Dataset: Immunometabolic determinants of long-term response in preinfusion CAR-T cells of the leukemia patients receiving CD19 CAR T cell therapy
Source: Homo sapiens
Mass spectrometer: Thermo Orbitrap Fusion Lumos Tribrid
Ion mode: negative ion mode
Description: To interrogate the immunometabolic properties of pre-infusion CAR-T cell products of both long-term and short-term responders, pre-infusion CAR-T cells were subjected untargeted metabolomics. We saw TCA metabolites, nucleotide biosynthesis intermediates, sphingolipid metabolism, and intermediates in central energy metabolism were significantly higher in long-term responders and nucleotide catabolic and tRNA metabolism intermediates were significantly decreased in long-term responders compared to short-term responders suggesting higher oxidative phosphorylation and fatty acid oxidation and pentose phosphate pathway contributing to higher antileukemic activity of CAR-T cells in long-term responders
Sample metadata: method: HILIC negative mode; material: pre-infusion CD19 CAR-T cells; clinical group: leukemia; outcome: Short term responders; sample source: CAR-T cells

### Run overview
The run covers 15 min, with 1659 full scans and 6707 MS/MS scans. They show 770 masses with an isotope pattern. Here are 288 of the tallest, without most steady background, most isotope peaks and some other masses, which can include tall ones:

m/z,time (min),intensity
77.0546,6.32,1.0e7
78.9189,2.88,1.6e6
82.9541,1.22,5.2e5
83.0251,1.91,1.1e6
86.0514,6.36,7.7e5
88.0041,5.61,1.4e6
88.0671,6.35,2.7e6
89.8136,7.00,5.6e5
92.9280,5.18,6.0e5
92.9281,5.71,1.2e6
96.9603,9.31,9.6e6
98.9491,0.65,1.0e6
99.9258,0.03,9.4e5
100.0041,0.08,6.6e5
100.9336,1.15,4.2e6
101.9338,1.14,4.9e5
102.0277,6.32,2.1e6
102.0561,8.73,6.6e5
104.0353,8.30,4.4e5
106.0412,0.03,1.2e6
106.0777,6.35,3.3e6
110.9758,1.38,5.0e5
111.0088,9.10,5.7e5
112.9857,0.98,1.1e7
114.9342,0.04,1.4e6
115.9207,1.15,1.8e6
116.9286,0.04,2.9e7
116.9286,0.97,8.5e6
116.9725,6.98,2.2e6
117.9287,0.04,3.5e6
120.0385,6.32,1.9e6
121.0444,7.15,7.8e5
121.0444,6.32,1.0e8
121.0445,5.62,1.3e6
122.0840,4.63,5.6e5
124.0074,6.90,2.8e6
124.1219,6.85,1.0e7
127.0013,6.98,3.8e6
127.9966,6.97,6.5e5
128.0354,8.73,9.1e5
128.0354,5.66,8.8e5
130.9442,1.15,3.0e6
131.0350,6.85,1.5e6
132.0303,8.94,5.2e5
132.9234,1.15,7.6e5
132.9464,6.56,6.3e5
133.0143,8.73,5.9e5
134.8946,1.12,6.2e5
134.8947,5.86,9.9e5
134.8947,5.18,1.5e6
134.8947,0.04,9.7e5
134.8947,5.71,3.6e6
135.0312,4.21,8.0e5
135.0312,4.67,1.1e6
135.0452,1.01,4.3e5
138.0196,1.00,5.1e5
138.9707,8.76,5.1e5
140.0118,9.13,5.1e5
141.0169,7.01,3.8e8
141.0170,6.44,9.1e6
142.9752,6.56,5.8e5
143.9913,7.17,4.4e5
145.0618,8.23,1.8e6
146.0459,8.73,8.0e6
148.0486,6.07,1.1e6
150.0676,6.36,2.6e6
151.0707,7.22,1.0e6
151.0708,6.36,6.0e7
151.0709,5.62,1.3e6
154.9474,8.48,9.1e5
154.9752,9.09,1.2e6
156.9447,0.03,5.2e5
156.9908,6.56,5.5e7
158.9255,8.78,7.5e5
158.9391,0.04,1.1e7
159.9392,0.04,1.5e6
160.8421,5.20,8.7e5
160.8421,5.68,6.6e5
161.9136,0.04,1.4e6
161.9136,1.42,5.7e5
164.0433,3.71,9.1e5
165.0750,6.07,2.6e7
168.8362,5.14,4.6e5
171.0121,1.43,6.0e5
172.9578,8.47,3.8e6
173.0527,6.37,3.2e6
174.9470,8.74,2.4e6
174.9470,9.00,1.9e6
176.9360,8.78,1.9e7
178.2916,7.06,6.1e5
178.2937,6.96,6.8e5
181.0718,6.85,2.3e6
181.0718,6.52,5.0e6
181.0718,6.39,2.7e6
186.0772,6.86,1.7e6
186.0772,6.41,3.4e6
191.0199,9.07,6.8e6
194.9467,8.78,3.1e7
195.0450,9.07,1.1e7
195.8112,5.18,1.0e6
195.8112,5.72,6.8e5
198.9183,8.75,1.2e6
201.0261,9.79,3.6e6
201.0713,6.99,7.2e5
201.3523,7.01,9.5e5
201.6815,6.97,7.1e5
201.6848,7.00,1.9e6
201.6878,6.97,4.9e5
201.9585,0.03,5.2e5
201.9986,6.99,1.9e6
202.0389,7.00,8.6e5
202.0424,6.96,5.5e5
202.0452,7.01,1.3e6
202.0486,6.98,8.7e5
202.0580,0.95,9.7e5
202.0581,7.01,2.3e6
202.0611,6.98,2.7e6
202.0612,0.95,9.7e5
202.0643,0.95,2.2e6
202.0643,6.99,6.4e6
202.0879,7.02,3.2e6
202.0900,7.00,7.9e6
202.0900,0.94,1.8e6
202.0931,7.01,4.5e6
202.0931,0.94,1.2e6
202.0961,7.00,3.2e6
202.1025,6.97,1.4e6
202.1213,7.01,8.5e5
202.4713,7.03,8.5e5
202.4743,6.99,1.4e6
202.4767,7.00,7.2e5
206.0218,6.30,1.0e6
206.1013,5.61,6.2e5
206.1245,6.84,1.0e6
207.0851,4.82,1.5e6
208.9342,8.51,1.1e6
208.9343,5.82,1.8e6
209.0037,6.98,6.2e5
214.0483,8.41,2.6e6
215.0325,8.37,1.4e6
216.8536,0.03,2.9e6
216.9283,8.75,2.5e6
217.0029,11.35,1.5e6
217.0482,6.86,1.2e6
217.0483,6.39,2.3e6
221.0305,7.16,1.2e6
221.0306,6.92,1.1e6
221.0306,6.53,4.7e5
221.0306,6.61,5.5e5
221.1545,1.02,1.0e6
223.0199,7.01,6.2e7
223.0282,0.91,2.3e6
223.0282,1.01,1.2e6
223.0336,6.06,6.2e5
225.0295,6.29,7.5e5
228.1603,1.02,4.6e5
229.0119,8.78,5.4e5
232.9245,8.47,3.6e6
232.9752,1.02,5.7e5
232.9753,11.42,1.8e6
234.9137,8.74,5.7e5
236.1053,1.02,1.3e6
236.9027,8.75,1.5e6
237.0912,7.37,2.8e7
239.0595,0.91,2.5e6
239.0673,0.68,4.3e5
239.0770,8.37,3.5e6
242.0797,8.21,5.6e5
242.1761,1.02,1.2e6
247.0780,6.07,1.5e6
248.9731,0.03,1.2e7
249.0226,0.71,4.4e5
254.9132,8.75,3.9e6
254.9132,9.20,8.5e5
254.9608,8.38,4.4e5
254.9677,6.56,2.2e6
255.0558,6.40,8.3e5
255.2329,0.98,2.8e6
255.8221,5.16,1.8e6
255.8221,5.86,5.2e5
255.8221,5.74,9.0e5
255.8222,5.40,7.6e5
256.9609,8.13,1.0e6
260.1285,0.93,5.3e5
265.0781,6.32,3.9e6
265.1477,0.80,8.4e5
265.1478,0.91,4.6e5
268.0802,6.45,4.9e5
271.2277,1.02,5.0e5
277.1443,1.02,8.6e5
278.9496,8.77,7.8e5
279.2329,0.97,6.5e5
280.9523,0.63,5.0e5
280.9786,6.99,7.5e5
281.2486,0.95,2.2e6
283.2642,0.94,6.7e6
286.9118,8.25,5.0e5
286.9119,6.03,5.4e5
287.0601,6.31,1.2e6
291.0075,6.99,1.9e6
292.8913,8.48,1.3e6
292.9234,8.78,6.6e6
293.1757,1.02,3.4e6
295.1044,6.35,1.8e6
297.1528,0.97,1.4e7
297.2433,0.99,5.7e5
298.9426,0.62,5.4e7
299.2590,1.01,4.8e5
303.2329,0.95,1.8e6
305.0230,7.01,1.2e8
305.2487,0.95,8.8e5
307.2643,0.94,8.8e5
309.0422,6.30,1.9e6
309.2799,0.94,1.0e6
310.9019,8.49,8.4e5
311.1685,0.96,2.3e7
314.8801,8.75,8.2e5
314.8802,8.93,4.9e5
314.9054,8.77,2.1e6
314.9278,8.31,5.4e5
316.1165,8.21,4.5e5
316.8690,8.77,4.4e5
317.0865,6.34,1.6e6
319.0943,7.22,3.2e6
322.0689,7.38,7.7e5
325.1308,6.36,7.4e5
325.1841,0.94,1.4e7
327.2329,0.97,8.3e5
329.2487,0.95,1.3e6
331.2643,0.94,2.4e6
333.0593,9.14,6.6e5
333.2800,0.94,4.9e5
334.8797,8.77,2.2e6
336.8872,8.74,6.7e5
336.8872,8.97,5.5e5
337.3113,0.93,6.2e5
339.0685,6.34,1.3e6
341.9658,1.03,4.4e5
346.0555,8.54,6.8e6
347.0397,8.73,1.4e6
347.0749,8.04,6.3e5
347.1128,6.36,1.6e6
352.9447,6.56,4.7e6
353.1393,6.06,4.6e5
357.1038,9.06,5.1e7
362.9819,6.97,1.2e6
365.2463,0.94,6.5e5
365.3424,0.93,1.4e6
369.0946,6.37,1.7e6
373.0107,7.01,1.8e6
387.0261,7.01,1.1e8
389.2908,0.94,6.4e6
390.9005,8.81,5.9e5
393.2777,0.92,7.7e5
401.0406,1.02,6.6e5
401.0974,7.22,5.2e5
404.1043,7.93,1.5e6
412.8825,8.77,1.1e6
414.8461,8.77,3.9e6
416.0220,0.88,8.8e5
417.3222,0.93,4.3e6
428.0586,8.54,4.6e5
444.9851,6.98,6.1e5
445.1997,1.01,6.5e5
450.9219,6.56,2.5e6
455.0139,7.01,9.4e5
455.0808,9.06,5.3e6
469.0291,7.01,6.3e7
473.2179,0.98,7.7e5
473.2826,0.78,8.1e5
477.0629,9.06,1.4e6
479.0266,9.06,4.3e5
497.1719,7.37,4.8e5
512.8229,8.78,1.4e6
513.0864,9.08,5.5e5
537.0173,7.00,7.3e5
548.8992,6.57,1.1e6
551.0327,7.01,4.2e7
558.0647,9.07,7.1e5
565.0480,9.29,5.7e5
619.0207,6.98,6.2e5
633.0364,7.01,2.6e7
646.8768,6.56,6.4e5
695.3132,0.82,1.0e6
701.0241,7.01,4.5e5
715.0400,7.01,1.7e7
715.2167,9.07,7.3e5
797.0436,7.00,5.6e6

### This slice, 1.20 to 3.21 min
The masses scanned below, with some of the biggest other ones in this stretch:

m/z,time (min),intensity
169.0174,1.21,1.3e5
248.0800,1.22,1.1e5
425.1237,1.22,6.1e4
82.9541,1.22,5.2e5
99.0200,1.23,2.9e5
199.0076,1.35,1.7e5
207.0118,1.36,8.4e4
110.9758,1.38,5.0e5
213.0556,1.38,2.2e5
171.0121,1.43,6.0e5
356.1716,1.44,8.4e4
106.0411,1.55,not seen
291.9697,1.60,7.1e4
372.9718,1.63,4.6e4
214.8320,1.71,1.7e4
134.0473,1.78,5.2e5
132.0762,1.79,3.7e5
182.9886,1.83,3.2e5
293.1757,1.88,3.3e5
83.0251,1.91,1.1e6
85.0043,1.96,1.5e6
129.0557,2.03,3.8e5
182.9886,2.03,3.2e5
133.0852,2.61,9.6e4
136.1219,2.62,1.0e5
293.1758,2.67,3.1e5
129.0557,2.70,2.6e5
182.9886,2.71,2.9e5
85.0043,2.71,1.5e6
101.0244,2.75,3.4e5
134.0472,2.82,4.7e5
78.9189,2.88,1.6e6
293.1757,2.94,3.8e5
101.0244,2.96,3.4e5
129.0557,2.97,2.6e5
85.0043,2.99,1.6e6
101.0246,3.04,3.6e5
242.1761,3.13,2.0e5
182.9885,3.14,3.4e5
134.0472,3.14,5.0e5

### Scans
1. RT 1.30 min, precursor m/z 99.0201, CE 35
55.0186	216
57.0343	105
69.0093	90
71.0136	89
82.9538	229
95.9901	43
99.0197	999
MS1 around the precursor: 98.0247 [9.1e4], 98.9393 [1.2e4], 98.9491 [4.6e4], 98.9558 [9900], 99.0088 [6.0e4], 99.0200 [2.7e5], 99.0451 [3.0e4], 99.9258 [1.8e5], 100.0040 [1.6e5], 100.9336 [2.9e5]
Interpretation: C3H3N2O2-; most likely C3H4N2O2 as [M-H]-. No structure assigned.

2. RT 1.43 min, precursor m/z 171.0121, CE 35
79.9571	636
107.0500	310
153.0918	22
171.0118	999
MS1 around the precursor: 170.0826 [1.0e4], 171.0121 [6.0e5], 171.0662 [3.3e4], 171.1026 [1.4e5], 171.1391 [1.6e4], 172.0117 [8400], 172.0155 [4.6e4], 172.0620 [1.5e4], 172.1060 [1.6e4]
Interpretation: Composition C7H7O3S-; not identified further. Class: Benzene and substituted derivatives.
Fragment ions: 107.0500 C7H7O-; 171.0118 C7H7O3S- (precursor)

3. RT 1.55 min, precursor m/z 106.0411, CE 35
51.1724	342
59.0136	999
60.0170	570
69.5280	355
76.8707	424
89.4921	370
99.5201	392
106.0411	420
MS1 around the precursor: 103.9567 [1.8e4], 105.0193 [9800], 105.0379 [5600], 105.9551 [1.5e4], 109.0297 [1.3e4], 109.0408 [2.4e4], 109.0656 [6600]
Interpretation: Best ion formula, uncertain: C5H4N3-. Possibly formed in the source. Some main peaks are unassigned, so the spectrum may be mixed.

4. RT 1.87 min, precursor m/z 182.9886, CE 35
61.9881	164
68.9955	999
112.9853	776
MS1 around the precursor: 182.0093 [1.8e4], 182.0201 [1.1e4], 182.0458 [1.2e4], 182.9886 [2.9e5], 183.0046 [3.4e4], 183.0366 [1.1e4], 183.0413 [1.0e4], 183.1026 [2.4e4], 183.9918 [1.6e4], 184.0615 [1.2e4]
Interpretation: Composition C3HF6O2-; not identified further. Class: Organooxygen compounds.
Fragment ions: 68.9955 CF3-; 112.9853 C2F3O2-

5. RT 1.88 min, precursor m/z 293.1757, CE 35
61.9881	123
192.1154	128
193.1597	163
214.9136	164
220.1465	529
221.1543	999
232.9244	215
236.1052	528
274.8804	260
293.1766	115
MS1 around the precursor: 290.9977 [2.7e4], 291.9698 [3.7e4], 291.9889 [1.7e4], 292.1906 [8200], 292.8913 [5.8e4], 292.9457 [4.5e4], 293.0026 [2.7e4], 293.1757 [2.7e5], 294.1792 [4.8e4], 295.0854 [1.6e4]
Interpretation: Composition C17H25O4-; not identified further. Class: Prenol lipids.
Fragment ions: 192.1154 C12H16O2-•; 193.1597 C13H21O-; 220.1465 C14H20O2-•; 221.1543 C14H21O2-; 236.1052 C13H16O4-•; 293.1766 C17H25O4- (precursor)

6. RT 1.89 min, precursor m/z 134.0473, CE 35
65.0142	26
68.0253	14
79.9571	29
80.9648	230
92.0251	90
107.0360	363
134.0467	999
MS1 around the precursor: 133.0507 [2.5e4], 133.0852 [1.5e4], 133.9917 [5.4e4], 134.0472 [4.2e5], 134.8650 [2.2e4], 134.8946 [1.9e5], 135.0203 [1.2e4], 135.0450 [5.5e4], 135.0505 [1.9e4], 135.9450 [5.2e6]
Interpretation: [M-H]- of C5H5N5: Adenine, Nc1nc[nH]c2ncnc1-2.
Fragment ions: 65.0142 C3HN2-; 92.0251 C4H2N3-; 107.0360 C4H3N4-; 134.0467 C5H4N5- (precursor)
Candidates for C5H5N5 [M-H]-, with the chance of each: Adenine, Nc1nc[nH]c2ncnc1-2 (0.90); other (0.10)

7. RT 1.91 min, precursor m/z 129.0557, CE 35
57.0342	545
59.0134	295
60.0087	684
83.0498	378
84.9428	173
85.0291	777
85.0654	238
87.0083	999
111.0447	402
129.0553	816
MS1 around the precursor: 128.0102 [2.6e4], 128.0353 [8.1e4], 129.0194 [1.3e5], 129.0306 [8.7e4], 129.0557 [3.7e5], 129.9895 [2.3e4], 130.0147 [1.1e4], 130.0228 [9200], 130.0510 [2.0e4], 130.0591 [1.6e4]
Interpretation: Composition C6H9O3-; not identified further.
Fragment ions: 57.0342 C3H5O-; 59.0134 C2H3O2-; 83.0498 C5H7O-; 85.0291 C4H5O2-; 85.0654 C5H9O-; 87.0083 C3H3O3-; 111.0447 C6H7O2-; 129.0553 C6H9O3- (precursor)

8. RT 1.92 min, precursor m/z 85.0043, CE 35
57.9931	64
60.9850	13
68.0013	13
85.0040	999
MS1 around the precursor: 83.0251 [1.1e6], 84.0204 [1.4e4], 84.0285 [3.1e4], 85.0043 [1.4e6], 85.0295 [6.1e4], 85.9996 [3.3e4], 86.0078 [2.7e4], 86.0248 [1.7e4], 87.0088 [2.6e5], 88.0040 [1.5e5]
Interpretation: C2HN2O2-; most likely C2H2N2O2 as [M-H]-. No structure assigned.
Fragment ions: 57.9931 CNO2-; 68.0013 C2N2O-•; 85.0040 C2HN2O2- (precursor)
Candidates for C2H2N2O2 [M-H]-, with the chance of each: 1-cyano-N-hydroxyformamide, N#CC(=O)NO (0.48); Furoxan, [O-][n+]1ccno1 (0.11); other (0.41)

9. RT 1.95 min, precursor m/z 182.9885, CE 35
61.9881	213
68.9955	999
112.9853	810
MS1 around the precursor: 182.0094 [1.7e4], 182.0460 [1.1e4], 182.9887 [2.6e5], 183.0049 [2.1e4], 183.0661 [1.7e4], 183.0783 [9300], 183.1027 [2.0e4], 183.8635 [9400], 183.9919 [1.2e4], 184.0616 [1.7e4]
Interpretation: Composition C3HF6O2-; not identified further. Class: Organooxygen compounds.
Fragment ions: 68.9955 CF3-; 112.9853 C2F3O2-

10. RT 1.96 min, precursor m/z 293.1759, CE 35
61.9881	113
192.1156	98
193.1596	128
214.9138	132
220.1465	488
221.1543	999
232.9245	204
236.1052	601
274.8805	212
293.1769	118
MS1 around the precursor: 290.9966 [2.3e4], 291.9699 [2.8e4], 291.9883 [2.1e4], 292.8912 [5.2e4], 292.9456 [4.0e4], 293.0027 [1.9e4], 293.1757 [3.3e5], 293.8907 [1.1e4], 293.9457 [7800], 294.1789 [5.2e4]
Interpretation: Composition C17H25O4-; not identified further. Class: Prenol lipids.
Fragment ions: 193.1596 C13H21O-; 220.1465 C14H20O2-•; 221.1543 C14H21O2-; 236.1052 C13H16O4-•; 293.1769 C17H25O4- (precursor)

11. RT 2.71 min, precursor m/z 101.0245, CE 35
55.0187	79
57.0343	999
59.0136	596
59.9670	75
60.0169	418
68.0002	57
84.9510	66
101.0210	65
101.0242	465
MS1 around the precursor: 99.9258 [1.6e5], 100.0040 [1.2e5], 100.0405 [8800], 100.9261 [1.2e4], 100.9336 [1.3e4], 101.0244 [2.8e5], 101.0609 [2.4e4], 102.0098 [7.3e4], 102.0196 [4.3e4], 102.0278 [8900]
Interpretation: Composition C4H5O3-; not identified further.
Fragment ions: 55.0187 C3H3O-; 57.0343 C3H5O-; 59.0136 C2H3O2-; 101.0242 C4H5O3- (precursor)

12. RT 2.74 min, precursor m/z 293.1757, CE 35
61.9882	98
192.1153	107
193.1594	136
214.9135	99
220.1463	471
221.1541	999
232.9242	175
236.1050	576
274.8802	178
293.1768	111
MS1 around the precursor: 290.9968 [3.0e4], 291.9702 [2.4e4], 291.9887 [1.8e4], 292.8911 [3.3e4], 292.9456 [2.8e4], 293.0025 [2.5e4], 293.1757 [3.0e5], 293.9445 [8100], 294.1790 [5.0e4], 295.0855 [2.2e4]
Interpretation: Composition C17H25O4-; not identified further. Class: Prenol lipids.
Fragment ions: 192.1153 C12H16O2-•; 193.1594 C13H21O-; 220.1463 C14H20O2-•; 221.1541 C14H21O2-; 236.1050 C13H16O4-•; 293.1768 C17H25O4- (precursor)

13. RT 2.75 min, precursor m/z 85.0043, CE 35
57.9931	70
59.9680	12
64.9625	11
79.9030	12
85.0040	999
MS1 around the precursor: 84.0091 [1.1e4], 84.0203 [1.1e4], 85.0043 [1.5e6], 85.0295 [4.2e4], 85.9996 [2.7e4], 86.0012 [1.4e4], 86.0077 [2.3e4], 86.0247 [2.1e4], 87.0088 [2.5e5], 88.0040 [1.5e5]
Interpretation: C2HN2O2-; most likely C2H2N2O2 as [M-H]-. No structure assigned.
Fragment ions: 57.9931 CNO2-; 85.0040 C2HN2O2- (precursor)
Candidates for C2H2N2O2 [M-H]-, with the chance of each: 1-cyano-N-hydroxyformamide, N#CC(=O)NO (0.14); other (0.86)

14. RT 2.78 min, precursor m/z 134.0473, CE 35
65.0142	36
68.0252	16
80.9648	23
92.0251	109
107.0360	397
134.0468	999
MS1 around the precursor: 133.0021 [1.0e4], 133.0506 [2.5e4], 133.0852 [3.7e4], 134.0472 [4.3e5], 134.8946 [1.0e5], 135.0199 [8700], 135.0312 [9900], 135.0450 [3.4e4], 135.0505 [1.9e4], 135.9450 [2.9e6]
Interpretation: [M-H]- of C5H5N5: Adenine, Nc1nc[nH]c2ncnc1-2.
Fragment ions: 65.0142 C3HN2-; 92.0251 C4H2N3-; 107.0360 C4H3N4-; 134.0468 C5H4N5- (precursor)
Candidates for C5H5N5 [M-H]-, with the chance of each: Adenine, Nc1nc[nH]c2ncnc1-2 (0.95); other (0.05)

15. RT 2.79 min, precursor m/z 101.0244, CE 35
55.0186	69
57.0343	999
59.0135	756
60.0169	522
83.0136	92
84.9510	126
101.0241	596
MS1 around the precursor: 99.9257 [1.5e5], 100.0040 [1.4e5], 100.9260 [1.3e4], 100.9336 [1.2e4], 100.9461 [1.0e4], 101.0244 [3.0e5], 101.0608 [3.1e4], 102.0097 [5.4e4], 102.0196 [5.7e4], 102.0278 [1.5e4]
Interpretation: Composition C4H5O3-; not identified further.
Fragment ions: 55.0186 C3H3O-; 57.0343 C3H5O-; 59.0135 C2H3O2-; 83.0136 C4H3O2-; 101.0241 C4H5O3- (precursor)

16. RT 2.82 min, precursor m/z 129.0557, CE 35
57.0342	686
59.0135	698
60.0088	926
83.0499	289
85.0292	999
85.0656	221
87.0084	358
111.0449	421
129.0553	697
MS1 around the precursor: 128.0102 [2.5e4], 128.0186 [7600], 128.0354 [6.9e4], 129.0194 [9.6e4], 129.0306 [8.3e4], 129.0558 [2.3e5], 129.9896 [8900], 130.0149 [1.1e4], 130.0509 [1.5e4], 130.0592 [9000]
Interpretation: Composition C6H9O3-; not identified further.
Fragment ions: 57.0342 C3H5O-; 59.0135 C2H3O2-; 83.0499 C5H7O-; 85.0292 C4H5O2-; 85.0656 C5H9O-; 87.0084 C3H3O3-; 111.0449 C6H7O2-; 129.0553 C6H9O3- (precursor)

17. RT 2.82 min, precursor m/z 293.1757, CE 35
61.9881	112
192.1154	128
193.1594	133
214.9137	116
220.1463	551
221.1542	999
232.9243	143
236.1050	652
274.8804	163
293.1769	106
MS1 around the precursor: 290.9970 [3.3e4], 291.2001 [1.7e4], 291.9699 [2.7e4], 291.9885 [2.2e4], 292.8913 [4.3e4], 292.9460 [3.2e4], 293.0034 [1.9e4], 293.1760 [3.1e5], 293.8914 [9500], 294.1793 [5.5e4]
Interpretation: Composition C17H25O4-; not identified further.
Fragment ions: 192.1154 C12H16O2-•; 193.1594 C13H21O-; 220.1463 C14H20O2-•; 221.1542 C14H21O2-; 236.1050 C13H16O4-•; 293.1769 C17H25O4- (precursor)

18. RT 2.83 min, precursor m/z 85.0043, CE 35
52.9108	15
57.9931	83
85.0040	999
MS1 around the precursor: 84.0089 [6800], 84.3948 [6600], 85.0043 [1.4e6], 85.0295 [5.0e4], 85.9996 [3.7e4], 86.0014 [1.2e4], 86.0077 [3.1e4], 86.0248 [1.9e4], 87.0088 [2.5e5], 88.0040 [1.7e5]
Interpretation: C2HN2O2-; most likely C2H2N2O2 as [M-H]-. No structure assigned.
Fragment ions: 57.9931 CNO2-; 85.0040 C2HN2O2- (precursor)

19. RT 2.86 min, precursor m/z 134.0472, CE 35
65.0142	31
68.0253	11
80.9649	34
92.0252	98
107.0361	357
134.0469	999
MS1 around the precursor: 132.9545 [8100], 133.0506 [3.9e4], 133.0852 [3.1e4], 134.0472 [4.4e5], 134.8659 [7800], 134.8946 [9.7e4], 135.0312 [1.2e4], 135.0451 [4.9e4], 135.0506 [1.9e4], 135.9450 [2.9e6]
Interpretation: [M-H]- of C5H5N5: Adenine, Nc1nc[nH]c2ncnc1-2.
Fragment ions: 65.0142 C3HN2-; 92.0252 C4H2N3-; 107.0361 C4H3N4-; 134.0469 C5H4N5- (precursor)
Candidates for C5H5N5 [M-H]-, with the chance of each: Adenine, Nc1nc[nH]c2ncnc1-2 (0.95); other (0.05)

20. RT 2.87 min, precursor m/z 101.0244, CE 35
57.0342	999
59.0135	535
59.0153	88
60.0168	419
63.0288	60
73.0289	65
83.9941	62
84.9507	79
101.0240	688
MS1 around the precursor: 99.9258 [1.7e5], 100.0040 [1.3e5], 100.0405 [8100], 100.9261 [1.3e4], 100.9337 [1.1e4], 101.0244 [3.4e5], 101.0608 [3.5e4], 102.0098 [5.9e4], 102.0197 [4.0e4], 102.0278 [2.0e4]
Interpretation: Composition C4H5O3-; not identified further.
Fragment ions: 57.0342 C3H5O-; 59.0135 C2H3O2-; 73.0289 C3H5O2-; 101.0240 C4H5O3- (precursor)

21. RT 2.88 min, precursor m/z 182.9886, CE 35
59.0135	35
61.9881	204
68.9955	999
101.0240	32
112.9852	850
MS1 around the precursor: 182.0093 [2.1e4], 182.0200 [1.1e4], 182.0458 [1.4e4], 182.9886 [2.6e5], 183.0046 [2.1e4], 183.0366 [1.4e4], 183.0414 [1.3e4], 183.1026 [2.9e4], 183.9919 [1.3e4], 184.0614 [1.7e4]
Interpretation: Composition C3HF6O2-; not identified further. Class: Organooxygen compounds.
Fragment ions: 68.9955 CF3-; 112.9852 C2F3O2-

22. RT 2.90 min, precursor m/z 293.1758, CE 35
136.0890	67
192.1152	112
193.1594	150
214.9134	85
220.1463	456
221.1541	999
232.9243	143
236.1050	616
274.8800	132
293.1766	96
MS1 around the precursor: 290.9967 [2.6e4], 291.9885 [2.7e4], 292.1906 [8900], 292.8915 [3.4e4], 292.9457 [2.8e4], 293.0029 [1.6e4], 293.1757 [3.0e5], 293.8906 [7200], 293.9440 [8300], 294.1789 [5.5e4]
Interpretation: Formula only (level 4): ion C17H25O4-; adduct uncertain.
Fragment ions: 192.1152 C12H16O2-•; 193.1594 C13H21O-; 220.1463 C14H20O2-•; 221.1541 C14H21O2-; 236.1050 C13H16O4-•; 293.1766 C17H25O4- (precursor)

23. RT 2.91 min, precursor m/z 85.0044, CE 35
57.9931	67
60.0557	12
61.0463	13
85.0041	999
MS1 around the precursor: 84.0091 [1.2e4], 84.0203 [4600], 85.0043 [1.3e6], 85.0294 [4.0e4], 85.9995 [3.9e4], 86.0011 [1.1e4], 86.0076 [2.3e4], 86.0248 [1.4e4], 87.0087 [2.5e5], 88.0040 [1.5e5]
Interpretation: C2HN2O2-; most likely C2H2N2O2 as [M-H]-. No structure assigned.
Fragment ions: 57.9931 CNO2-; 85.0041 C2HN2O2- (precursor)
Candidates for C2H2N2O2 [M-H]-, with the chance of each: 1-cyano-N-hydroxyformamide, N#CC(=O)NO (0.14); other (0.86)

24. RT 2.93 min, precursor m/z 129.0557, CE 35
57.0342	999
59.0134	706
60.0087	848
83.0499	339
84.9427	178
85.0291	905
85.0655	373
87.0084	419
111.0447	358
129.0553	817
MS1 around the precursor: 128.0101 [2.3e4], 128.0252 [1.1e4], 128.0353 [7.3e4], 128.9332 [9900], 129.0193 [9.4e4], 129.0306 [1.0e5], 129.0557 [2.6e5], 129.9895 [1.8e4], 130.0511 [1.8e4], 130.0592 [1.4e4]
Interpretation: Composition C6H9O3-; not identified further.
Fragment ions: 57.0342 C3H5O-; 59.0134 C2H3O2-; 83.0499 C5H7O-; 85.0291 C4H5O2-; 85.0655 C5H9O-; 87.0084 C3H3O3-; 111.0447 C6H7O2-; 129.0553 C6H9O3- (precursor)

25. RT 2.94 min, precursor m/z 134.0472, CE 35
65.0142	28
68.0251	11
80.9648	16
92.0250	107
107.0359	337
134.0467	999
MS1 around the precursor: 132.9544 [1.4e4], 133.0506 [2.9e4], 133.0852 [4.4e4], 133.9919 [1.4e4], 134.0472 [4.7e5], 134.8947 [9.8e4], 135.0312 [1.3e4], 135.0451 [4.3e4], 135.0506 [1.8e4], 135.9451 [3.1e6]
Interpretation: [M-H]- of C5H5N5: Adenine, Nc1nc[nH]c2ncnc1-2.
Fragment ions: 65.0142 C3HN2-; 92.0250 C4H2N3-; 107.0359 C4H3N4-; 134.0467 C5H4N5- (precursor)
Candidates for C5H5N5 [M-H]-, with the chance of each: Adenine, Nc1nc[nH]c2ncnc1-2 (0.95); other (0.05)

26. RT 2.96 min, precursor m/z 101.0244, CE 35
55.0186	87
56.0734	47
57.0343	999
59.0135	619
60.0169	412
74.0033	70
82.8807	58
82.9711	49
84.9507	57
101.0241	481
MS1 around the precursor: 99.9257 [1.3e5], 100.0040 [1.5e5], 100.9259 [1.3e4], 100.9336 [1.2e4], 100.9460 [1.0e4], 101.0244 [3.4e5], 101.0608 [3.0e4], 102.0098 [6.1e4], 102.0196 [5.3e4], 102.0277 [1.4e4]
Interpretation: Composition C4H5O3-; not identified further.
Fragment ions: 55.0186 C3H3O-; 57.0343 C3H5O-; 59.0135 C2H3O2-; 101.0241 C4H5O3- (precursor)

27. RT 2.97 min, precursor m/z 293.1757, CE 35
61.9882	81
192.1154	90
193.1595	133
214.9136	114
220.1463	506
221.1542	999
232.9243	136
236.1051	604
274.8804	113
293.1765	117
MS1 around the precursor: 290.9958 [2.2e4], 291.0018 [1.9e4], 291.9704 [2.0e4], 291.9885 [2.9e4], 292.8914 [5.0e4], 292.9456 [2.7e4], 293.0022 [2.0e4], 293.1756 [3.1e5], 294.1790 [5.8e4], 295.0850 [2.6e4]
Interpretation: C17H25O4-; most likely C17H26O4 as [M-H]-. No structure assigned. Class: Prenol lipids.
Fragment ions: 193.1595 C13H21O-; 220.1463 C14H20O2-•; 221.1542 C14H21O2-; 236.1051 C13H16O4-•; 293.1765 C17H25O4- (precursor)
Candidates for C17H26O4 [M-H]-, with the chance of each: CC(C)(C)C1=CC(O)(CCC(=O)O)C=C(C(C)(C)C)C1=O (0.30); 2-(3,5-ditert-butyl-4-hydroxyphenoxy)propanoic acid, CC(Oc1cc(C(C)(C)C)c(O)c(C(C)(C)C)c1)C(=O)O (0.04); CCOC(=O)C1=CC(O)(C(C)(C)C)C(=O)C(C(C)(C)C)=C1 (0.03); other (0.63)

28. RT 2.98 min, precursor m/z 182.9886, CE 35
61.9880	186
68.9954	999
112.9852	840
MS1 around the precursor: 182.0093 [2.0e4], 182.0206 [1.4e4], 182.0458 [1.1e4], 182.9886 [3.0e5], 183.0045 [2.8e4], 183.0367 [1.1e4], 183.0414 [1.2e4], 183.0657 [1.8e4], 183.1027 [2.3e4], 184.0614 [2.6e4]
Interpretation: Composition C3HF6O2-; not identified further. Class: Organooxygen compounds.
Fragment ions: 68.9954 CF3-; 112.9852 C2F3O2-

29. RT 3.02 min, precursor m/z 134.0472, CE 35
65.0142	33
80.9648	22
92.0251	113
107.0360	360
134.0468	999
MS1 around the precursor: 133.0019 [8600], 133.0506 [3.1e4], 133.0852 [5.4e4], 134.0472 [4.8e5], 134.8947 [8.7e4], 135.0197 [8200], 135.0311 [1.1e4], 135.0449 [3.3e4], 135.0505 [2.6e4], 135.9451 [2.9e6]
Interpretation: [M-H]- of C5H5N5: Adenine, Nc1nc[nH]c2ncnc1-2.
Fragment ions: 65.0142 C3HN2-; 92.0251 C4H2N3-; 107.0360 C4H3N4-; 134.0468 C5H4N5- (precursor)
Candidates for C5H5N5 [M-H]-, with the chance of each: Adenine, Nc1nc[nH]c2ncnc1-2 (0.95); other (0.05)

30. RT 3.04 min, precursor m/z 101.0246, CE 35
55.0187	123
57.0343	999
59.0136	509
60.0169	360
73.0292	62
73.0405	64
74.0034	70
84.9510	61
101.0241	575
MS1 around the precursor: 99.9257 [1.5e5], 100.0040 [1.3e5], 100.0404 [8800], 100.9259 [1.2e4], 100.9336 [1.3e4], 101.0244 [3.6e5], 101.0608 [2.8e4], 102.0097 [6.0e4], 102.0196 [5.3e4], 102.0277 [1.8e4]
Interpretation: Composition C4H5O3-; not identified further.
Fragment ions: 55.0187 C3H3O-; 57.0343 C3H5O-; 59.0136 C2H3O2-; 73.0292 C3H5O2-; 101.0241 C4H5O3- (precursor)

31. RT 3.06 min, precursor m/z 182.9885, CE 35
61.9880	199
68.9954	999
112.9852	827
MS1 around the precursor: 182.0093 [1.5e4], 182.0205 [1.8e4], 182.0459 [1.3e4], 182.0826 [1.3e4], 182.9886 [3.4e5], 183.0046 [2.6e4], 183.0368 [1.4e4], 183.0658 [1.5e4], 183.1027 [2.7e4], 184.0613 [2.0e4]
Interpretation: Composition C3HF6O2-; not identified further.
Fragment ions: 68.9954 CF3-; 112.9852 C2F3O2-

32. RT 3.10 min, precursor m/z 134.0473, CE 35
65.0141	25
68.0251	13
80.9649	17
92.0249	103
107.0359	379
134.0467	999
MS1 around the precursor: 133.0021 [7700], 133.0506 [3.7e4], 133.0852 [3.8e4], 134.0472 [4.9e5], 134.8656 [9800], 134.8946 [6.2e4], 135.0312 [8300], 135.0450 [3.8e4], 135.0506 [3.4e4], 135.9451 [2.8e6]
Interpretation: [M-H]- of C5H5N5: Adenine, Nc1nc[nH]c2ncnc1-2.
Fragment ions: 65.0141 C3HN2-; 92.0249 C4H2N3-; 107.0359 C4H3N4-; 134.0467 C5H4N5- (precursor)
Candidates for C5H5N5 [M-H]-, with the chance of each: Adenine, Nc1nc[nH]c2ncnc1-2 (0.95); other (0.05)

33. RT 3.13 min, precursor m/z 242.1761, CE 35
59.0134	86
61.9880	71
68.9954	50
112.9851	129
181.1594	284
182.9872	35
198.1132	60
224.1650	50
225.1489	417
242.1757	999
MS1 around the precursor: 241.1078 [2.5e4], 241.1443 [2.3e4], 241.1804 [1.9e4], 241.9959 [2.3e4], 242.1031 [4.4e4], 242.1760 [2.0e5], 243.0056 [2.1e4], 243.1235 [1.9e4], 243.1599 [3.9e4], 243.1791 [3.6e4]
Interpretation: Composition C13H24NO3-; not identified further.
Fragment ions: 59.0134 C2H3O2-; 181.1594 C12H21O-; 198.1132 C10H16NO3-; 224.1650 C13H22NO2-; 225.1489 C13H21O3-; 242.1757 C13H24NO3- (precursor)

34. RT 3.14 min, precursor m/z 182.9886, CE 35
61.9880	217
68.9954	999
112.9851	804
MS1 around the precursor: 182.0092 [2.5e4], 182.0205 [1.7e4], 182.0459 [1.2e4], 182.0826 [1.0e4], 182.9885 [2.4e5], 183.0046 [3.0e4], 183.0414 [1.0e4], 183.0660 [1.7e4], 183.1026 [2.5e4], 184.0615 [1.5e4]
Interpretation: Composition C3HF6O2-; not identified further. Class: Organooxygen compounds.
Fragment ions: 68.9954 CF3-; 112.9851 C2F3O2-

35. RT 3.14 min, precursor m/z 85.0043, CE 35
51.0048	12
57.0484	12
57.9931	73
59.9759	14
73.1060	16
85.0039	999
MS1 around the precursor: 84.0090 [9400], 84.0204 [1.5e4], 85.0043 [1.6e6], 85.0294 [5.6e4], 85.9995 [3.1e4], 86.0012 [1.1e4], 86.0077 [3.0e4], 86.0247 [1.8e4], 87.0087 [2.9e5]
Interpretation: C2HN2O2-; most likely C2H2N2O2 as [M-H]-. No structure assigned.
Fragment ions: 57.9931 CNO2-; 85.0039 C2HN2O2- (precursor)
Candidates for C2H2N2O2 [M-H]-, with the chance of each: 1-cyano-N-hydroxyformamide, N#CC(=O)NO (0.14); other (0.86)

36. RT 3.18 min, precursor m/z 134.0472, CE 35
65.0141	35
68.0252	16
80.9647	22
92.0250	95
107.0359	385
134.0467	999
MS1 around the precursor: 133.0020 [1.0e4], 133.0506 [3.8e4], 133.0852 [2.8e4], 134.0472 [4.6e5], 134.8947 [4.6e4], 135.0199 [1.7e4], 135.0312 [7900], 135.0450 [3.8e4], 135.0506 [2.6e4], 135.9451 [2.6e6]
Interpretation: [M-H]- of C5H5N5: Adenine, Nc1nc[nH]c2ncnc1-2.
Fragment ions: 65.0141 C3HN2-; 92.0250 C4H2N3-; 107.0359 C4H3N4-; 134.0467 C5H4N5- (precursor)
Candidates for C5H5N5 [M-H]-, with the chance of each: Adenine, Nc1nc[nH]c2ncnc1-2 (0.95); other (0.05)

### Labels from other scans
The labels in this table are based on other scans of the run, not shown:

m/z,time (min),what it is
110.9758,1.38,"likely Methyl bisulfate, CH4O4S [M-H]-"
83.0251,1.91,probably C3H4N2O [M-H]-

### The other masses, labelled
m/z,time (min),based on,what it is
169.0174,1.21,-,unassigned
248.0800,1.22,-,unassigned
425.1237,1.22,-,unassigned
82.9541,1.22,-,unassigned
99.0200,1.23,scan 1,probably C3H4N2O2 [M-H]-
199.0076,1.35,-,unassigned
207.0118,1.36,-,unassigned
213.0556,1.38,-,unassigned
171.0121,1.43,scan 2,C7H7O3S-
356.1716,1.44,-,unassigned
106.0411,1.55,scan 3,"tentatively C5H4N3- (the spectrum may be mixed) (not in the survey scan, so doubtful)"
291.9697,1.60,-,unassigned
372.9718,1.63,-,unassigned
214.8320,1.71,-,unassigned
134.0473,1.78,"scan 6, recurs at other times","Adenine, C5H5N5 [M-H]- (perhaps background, or a peak's tail)"
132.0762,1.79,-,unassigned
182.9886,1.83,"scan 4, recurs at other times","C3HF6O2- (perhaps background, or a peak's tail)"
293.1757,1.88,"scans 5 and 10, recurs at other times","C17H25O4- (perhaps background, or a peak's tail)"
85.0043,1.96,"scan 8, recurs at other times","probably C2H2N2O2 [M-H]- (perhaps background, or a peak's tail)"
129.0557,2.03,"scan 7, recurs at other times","C6H9O3- (perhaps background, or a peak's tail)"
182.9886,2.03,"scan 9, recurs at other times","C3HF6O2- (perhaps background, or a peak's tail)"
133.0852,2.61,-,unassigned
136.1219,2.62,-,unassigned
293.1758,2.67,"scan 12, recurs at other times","C17H25O4- (perhaps background, or a peak's tail)"
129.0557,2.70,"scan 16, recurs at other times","C6H9O3- (perhaps background, or a peak's tail)"
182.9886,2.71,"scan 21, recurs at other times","C3HF6O2- (perhaps background, or a peak's tail)"
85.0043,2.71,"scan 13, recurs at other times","probably C2H2N2O2 [M-H]- (perhaps background, or a peak's tail)"
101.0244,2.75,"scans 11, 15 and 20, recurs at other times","C4H5O3- (perhaps background, or a peak's tail)"
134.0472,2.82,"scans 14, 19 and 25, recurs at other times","Adenine, C5H5N5 [M-H]- (perhaps background, or a peak's tail)"
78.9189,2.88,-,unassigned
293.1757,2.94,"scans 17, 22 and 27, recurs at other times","probably C17H26O4 [M-H]- (perhaps background, or a peak's tail)"
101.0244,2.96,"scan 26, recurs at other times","C4H5O3- (perhaps background, or a peak's tail)"
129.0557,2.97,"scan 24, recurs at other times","C6H9O3- (perhaps background, or a peak's tail)"
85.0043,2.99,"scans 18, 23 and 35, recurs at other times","probably C2H2N2O2 [M-H]- (perhaps background, or a peak's tail)"
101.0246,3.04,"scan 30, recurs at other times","C4H5O3- (perhaps background, or a peak's tail)"
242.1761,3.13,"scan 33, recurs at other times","C13H24NO3- (perhaps background, or a peak's tail)"
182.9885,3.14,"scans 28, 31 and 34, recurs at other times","C3HF6O2- (perhaps background, or a peak's tail)"
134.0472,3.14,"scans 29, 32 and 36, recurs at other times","Adenine, C5H5N5 [M-H]- (perhaps background, or a peak's tail)"